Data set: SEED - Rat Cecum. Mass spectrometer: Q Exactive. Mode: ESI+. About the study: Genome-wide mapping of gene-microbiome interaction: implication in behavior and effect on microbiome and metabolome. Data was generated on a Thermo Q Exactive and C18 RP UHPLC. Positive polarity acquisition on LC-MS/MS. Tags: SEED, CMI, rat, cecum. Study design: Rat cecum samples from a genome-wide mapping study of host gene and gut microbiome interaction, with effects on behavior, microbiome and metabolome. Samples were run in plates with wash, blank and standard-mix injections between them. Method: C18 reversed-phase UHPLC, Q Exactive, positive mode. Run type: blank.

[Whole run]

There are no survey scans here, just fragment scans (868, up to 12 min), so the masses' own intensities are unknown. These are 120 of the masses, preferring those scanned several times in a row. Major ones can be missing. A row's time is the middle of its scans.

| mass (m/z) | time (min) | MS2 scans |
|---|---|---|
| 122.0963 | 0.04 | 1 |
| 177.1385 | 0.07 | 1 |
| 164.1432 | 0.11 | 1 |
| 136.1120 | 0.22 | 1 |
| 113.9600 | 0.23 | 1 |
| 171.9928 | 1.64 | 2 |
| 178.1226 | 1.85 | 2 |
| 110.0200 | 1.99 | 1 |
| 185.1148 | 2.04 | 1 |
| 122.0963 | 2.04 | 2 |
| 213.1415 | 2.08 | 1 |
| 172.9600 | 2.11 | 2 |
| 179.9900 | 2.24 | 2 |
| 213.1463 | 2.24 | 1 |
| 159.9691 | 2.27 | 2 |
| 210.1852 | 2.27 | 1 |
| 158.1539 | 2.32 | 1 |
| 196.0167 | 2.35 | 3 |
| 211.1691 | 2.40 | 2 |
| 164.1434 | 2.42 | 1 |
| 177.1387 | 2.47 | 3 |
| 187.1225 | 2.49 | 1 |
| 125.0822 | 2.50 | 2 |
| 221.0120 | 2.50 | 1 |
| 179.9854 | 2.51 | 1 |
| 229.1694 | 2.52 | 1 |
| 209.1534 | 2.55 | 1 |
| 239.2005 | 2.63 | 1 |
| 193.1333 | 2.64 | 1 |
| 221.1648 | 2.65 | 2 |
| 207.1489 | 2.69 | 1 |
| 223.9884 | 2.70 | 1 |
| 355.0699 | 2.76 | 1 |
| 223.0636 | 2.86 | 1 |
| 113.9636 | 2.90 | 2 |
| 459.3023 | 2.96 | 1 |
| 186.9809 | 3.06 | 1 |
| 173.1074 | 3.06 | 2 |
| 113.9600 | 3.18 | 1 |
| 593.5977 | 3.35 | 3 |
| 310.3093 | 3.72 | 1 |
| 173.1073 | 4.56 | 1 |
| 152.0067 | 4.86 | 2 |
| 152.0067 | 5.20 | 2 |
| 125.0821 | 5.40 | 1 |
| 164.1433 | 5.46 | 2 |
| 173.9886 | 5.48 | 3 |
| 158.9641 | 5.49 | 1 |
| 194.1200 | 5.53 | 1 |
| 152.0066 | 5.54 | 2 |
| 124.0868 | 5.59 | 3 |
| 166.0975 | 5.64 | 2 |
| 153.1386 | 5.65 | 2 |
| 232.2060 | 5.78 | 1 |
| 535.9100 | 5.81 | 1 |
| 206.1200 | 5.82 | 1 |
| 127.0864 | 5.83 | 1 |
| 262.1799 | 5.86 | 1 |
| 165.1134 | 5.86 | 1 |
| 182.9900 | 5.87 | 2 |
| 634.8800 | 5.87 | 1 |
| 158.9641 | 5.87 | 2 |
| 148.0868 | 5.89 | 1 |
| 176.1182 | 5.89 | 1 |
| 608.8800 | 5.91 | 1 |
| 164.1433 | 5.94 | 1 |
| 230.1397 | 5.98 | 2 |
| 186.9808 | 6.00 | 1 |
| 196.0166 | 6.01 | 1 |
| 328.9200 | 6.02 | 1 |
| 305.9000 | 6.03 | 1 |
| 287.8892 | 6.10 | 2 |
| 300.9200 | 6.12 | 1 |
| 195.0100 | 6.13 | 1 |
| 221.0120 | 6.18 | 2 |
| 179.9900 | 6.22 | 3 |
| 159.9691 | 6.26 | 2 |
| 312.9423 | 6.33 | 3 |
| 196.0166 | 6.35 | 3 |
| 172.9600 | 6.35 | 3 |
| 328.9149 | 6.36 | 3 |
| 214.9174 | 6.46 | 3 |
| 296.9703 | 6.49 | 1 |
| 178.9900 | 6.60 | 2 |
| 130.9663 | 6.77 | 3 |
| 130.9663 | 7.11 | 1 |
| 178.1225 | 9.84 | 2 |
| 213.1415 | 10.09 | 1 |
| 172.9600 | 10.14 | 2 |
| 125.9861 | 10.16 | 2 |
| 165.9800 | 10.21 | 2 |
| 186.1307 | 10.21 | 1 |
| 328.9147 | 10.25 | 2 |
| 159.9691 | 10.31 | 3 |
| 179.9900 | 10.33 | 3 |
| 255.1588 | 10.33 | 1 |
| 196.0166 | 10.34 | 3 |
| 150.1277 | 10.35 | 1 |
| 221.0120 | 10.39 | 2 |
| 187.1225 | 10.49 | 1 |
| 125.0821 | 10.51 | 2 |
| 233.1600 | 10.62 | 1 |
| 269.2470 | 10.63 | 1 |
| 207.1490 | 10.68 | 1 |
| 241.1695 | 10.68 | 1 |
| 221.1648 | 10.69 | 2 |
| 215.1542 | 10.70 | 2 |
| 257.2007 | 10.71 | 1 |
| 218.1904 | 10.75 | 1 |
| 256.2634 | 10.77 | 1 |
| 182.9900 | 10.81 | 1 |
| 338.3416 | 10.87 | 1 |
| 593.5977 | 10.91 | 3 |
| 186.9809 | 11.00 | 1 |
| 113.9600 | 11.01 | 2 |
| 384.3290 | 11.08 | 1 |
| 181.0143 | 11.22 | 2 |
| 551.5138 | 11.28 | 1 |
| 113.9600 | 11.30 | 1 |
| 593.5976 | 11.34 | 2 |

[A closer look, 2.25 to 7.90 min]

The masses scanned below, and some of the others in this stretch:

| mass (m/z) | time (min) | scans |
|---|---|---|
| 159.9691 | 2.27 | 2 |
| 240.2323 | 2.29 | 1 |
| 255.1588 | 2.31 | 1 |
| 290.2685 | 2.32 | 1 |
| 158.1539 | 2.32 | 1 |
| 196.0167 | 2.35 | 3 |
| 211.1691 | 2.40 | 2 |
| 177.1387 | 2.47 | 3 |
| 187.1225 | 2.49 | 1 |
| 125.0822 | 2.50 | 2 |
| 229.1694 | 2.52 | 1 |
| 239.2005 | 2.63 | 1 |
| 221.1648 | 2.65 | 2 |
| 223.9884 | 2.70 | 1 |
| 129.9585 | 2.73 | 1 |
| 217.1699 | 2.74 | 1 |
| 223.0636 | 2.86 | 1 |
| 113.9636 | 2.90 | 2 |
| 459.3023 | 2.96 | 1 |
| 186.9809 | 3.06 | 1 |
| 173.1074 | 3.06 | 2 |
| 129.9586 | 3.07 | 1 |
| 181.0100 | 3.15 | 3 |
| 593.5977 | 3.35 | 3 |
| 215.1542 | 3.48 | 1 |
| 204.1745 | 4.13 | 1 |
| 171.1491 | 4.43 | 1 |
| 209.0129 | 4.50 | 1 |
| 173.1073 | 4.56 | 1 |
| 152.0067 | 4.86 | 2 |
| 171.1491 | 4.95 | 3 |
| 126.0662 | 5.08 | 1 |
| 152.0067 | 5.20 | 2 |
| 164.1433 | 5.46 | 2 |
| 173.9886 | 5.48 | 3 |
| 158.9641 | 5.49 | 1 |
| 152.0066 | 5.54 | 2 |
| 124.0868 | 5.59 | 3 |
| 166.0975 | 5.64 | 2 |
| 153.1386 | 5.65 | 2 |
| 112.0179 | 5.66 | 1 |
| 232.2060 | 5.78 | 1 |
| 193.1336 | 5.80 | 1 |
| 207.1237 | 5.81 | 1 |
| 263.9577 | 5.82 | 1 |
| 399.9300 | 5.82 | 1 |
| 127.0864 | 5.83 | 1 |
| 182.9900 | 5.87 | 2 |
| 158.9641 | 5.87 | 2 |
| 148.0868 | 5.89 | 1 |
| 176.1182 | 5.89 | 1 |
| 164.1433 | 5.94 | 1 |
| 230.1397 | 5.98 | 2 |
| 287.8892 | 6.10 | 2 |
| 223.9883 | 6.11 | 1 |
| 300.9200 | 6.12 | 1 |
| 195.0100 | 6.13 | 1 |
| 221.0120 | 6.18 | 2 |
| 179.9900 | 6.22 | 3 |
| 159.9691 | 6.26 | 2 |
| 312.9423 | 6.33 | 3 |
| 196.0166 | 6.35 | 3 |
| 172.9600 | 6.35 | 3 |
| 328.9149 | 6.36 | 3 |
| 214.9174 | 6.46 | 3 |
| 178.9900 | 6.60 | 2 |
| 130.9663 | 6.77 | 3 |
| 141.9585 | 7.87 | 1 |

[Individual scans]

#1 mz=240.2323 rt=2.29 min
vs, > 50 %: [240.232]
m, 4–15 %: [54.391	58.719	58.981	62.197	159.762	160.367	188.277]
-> The ion is C15H30NO+. This scan alone may not settle the call.

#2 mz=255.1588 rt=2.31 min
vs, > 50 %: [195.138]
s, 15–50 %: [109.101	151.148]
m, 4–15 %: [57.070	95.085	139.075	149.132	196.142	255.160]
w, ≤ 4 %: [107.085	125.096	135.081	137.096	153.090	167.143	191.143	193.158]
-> Likely formula C14H22O4 ([M+H]+, ion C14H23O4+). (p = 0.90).
Peak formulas, by exact mass:
m/z 57.070 C4H9+
m/z 95.085 C7H11+
m/z 109.101 C8H13+
m/z 139.075 C8H11O2+
m/z 149.132 C11H17+
m/z 151.148 C11H19+
m/z 195.138 C12H19O2+ loss of C2H4O2
m/z 255.160 precursor

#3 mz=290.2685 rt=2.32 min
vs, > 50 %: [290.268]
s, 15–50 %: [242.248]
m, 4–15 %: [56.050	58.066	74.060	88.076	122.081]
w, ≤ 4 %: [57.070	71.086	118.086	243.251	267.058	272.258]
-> [M+H]+ of C16H35NO3; a weak lead is N,N-bis(2-hydroxyethyl)dodecan-1-amine oxide, CCCCCCCCCCCC[N+]([O-])(CCO)CCO or something close to it. (p = 0.51). Likely class: Organonitrogen compounds.
Peak formulas, by exact mass:
m/z 56.050 C3H6N+
m/z 57.070 C4H9+
m/z 58.066 C3H8N+
m/z 71.086 C5H11+
m/z 74.060 C3H8NO+
m/z 88.076 C4H10NO+
m/z 118.086 C5H12NO2+
m/z 122.081 C4H12NO3+
m/z 242.248 C15H32NO+ loss of CH4O2
m/z 272.258 C16H34NO2+ loss of H2O
m/z 290.268 precursor
Structure candidates for C16H35NO3 [M+H]+, most likely first:
N,N-bis(2-hydroxyethyl)dodecan-1-amine oxide, CCCCCCCCCCCC[N+]([O-])(CCO)CCO: 0.31
not listed: 0.69

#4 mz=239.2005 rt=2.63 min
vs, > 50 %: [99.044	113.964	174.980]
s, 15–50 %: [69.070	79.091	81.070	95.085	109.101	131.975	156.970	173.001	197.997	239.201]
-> The ion is C15H27O2+. This scan alone may not settle the call.

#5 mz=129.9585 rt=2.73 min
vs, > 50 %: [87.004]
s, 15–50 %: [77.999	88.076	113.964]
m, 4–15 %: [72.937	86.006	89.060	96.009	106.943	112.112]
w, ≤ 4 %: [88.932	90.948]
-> Not annotated.

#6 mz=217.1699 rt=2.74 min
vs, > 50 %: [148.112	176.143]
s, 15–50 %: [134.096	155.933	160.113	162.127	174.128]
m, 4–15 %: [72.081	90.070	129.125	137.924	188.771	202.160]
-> The ion is C14H21N2+. (p = 0.95).
Peak formulas, by exact mass:
m/z 72.081 C4H10N+
m/z 134.096 C9H12N+ loss of C5H9N
m/z 148.112 C10H14N+ loss of C4H7N
m/z 160.113 C11H14N+ loss of C3H7N
m/z 162.127 C11H16N+ loss of C3H5N
m/z 174.128 C12H16N+ loss of C2H5N
m/z 176.143 C12H18N+ loss of C2H3N

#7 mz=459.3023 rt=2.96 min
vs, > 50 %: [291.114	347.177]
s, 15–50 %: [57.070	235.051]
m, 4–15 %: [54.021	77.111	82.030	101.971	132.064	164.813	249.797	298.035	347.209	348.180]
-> Likely formula C28H43O3P ([M+H]+, ion C28H44O3P+). (p = 0.87). Likely class: Benzene and substituted derivatives.
Peak formulas, by exact mass:
m/z 57.070 C4H9+
m/z 235.051 C12H12O3P+
m/z 291.114 C16H20O3P+
m/z 347.177 C20H28O3P+
Structure candidates for C28H43O3P [M+H]+, most likely first:
bis(2,4-ditert-butylphenyl) hydrogen phosphite, CC(C)(C)c1ccc(OP(O)Oc2ccc(C(C)(C)C)cc2C(C)(C)C)c(C(C)(C)C)c1: 0.29
bis(3,5-ditert-butylphenyl) hydrogen phosphite, CC(C)(C)c1cc(OP(O)Oc2cc(C(C)(C)C)cc(C(C)(C)C)c2)cc(C(C)(C)C)c1: 0.03
bis(3,4-ditert-butylphenyl) hydrogen phosphite, CC(C)(C)c1ccc(OP(O)Oc2ccc(C(C)(C)C)c(C(C)(C)C)c2)cc1C(C)(C)C: 0.03
not listed: 0.65

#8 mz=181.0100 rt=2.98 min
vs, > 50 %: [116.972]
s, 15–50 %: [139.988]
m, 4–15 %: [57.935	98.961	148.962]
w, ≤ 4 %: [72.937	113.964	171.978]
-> Reads as inorganic or metal-containing ion. (p = 0.80)

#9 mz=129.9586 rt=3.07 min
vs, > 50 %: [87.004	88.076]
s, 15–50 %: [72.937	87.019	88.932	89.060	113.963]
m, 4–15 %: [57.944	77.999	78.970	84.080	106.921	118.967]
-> Unassigned.

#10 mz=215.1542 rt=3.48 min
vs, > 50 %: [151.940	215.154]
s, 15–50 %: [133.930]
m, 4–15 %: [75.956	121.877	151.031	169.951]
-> Reads as inorganic or metal-containing ion. (p = 0.80)

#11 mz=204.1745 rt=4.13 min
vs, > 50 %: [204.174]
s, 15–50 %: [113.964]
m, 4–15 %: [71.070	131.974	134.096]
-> Tentative composition C14H22N+. This scan alone may not settle the call.

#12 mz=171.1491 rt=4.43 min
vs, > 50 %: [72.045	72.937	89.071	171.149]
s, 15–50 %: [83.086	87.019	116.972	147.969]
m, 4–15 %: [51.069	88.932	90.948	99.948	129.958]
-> Likely formula C9H18N2O ([M+H]+, ion C9H19N2O+). (p = 0.96).
Peak formulas, by exact mass:
m/z 72.045 C3H6NO+ loss of C6H13N
m/z 83.086 C6H11+ loss of C3H8N2O
m/z 89.071 C3H9N2O+ loss of C6H10
m/z 171.149 precursor
Structure candidates for C9H18N2O [M+H]+, most likely first:
3-Cyclohexyl-1,1-dimethylurea, CN(C)C(=O)NC1CCCCC1: 0.45
not listed: 0.55

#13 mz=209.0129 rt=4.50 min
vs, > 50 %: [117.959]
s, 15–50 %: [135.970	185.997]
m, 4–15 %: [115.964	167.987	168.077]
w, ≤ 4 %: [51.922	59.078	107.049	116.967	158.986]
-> Reads as inorganic or metal-containing ion. (p = 0.80)

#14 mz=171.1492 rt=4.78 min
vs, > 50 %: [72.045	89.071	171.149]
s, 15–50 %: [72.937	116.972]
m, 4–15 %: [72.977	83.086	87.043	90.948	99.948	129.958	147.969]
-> Likely formula C9H18N2O ([M+H]+, ion C9H19N2O+). (p = 0.97).
Peak formulas, by exact mass:
m/z 72.045 C3H6NO+ loss of C6H13N
m/z 83.086 C6H11+ loss of C3H8N2O
m/z 89.071 C3H9N2O+ loss of C6H10
m/z 171.149 precursor
Structure candidates for C9H18N2O [M+H]+, most likely first:
3-Cyclohexyl-1,1-dimethylurea, CN(C)C(=O)NC1CCCCC1: 0.46
not listed: 0.54

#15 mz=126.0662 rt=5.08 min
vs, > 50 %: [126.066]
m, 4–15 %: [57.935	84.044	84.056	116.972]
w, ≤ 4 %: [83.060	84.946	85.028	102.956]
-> Tentatively 2-amino-4-hydroxy-6-methylpyrimidine, Cc1cc(O)nc(N)n1 (C5H7N3O, [M+H]+).

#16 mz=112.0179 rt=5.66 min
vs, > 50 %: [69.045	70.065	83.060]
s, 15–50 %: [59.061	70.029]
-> Unassigned.

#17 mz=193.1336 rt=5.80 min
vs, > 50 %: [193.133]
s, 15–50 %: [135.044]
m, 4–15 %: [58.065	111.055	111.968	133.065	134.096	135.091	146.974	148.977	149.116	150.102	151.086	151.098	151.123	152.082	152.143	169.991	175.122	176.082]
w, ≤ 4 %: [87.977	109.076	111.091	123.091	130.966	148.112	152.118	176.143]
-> Tentative composition C11H17N2O+.

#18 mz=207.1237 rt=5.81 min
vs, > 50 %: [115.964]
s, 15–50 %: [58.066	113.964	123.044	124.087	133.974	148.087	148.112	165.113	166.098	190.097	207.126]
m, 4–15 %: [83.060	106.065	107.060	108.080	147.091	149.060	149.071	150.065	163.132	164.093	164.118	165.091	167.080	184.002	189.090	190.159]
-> Tentative composition C10H15N4O+.

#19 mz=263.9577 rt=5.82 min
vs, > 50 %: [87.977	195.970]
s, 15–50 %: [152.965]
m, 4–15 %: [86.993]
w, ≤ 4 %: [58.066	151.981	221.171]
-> Reads as inorganic or metal-containing ion. (p = 0.80)

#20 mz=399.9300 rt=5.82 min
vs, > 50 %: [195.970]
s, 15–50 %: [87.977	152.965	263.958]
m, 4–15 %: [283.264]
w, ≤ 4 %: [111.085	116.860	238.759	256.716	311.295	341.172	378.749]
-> Reads as inorganic or metal-containing ion. (p = 0.80)

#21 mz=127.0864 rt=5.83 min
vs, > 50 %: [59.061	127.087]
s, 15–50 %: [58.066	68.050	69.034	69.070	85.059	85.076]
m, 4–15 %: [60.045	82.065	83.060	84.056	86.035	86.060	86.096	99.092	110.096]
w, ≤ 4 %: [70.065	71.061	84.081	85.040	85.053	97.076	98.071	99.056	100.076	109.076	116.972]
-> Likely formula C6H10N2O ([M+H]+, ion C6H11N2O+). (p = 0.88).
Peak formulas, by exact mass:
m/z 58.066 C3H8N+ loss of C3H3NO
m/z 59.061 C2H7N2+ loss of C4H4O
m/z 60.045 C2H6NO+ loss of C4H5N
m/z 68.050 C4H6N+ loss of C2H5NO
m/z 69.034 C4H5O+ loss of C2H6N2
m/z 69.070 C5H9+ loss of CH2N2O
m/z 70.065 C4H8N+ loss of C2H3NO
m/z 82.065 C5H8N+ loss of CH3NO
m/z 83.060 C4H7N2+ loss of C2H4O
m/z 84.081 C5H10N+ loss of HNCO
m/z 85.040 C3H5N2O+ loss of C3H6
m/z 85.076 C4H9N2+ loss of C2H2O
m/z 86.060 C4H8NO+ loss of C2H3N
m/z 97.076 C5H9N2+ loss of CH2O
m/z 99.092 C5H11N2+ loss of CO
m/z 109.076 C6H9N2+ loss of H2O
m/z 127.087 precursor
Structure candidates for C6H10N2O [M+H]+, most likely first:
2,4-dimethyl-4,5-dihydro-1H-pyrimidin-6-one, CC1=NC(C)CC(=O)N1: 0.45
2-methyl-1,4,5,6-tetrahydro-1,3-diazepin-7-one, CC1=NCCCC(=O)N1: 0.06
not listed: 0.49

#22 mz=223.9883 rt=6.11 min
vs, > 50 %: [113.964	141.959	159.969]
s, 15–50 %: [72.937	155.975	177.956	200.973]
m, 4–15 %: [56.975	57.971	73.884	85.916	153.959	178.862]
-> Reads as inorganic or metal-containing ion. (p = 0.80)

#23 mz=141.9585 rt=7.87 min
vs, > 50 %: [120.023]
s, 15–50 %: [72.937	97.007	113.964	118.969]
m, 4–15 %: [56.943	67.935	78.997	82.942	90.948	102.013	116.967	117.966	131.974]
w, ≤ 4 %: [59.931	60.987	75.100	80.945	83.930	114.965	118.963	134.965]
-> Reads as inorganic or metal-containing ion. (p = 0.80)

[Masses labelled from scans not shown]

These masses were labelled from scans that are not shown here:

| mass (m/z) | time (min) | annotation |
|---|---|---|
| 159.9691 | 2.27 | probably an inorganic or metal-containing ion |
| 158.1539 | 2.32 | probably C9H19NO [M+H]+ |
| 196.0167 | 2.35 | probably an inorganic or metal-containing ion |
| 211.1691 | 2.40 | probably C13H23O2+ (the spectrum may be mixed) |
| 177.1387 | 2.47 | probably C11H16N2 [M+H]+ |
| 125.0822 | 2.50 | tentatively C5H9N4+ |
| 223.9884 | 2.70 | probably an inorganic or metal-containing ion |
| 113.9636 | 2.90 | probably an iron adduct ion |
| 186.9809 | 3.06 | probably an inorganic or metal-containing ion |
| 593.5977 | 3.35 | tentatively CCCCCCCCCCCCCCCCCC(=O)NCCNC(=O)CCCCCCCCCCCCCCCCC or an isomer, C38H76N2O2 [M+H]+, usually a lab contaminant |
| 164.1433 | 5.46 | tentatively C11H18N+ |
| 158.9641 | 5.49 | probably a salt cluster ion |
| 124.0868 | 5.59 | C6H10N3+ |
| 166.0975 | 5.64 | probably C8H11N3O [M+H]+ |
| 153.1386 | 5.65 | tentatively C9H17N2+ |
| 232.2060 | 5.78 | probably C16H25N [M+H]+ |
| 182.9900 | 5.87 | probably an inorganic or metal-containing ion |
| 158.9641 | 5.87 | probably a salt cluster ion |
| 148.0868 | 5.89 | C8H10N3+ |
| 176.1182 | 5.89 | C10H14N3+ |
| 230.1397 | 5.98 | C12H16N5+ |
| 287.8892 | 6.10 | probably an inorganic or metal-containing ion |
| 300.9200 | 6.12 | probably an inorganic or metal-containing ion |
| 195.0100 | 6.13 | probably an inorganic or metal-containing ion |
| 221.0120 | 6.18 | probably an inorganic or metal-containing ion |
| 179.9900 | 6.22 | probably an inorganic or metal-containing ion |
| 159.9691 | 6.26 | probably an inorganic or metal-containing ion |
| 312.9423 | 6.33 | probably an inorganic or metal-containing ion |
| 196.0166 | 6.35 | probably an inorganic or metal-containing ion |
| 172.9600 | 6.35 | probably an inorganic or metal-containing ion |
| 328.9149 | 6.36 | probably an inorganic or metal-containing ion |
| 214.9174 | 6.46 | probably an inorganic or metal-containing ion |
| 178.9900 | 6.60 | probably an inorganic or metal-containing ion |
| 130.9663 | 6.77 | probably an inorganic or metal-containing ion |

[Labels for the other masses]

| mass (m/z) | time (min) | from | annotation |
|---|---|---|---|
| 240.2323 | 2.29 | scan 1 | probably C15H30NO+ |
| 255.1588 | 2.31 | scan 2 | probably C14H22O4 [M+H]+ |
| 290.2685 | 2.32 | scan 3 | tentatively N,N-bis(2-hydroxyethyl)dodecan-1-amine oxide or an isomer, C16H35NO3 [M+H]+, usually a lab contaminant |
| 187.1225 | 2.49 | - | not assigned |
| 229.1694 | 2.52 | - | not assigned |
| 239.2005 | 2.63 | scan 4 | probably C15H27O2+ |
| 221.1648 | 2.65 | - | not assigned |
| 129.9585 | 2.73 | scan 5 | not assigned |
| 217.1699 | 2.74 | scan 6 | C14H21N2+ |
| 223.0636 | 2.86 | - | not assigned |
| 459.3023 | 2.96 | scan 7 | probably C28H43O3P [M+H]+ |
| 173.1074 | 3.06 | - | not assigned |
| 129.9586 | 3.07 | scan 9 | not assigned |
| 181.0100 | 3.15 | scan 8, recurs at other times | probably an inorganic or metal-containing ion (perhaps background, or a peak's tail) |
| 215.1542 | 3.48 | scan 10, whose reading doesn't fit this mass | not assigned |
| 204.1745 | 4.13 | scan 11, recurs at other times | tentatively C14H22N+ (perhaps background, or a peak's tail) |
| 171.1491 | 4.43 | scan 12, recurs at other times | probably C9H18N2O [M+H]+ (perhaps background, or a peak's tail) |
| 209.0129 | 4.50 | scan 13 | probably an inorganic or metal-containing ion |
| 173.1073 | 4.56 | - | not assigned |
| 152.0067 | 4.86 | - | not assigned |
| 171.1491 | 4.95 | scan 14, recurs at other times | probably C9H18N2O [M+H]+ (perhaps background, or a peak's tail) |
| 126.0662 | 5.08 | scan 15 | tentatively 2-amino-4-hydroxy-6-methylpyrimidine, C5H7N3O [M+H]+ |
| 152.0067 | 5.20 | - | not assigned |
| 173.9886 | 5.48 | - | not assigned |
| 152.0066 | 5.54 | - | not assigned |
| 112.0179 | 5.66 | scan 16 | not assigned |
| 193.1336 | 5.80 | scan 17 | tentatively C11H17N2O+ |
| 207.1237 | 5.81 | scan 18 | tentatively C10H15N4O+ |
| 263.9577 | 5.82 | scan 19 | probably an inorganic or metal-containing ion |
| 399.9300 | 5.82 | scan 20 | probably an inorganic or metal-containing ion |
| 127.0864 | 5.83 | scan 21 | probably C6H10N2O [M+H]+ |
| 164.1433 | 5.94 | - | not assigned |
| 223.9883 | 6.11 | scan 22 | probably an inorganic or metal-containing ion |
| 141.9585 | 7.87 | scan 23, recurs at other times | probably an inorganic or metal-containing ion (perhaps background, or a peak's tail) |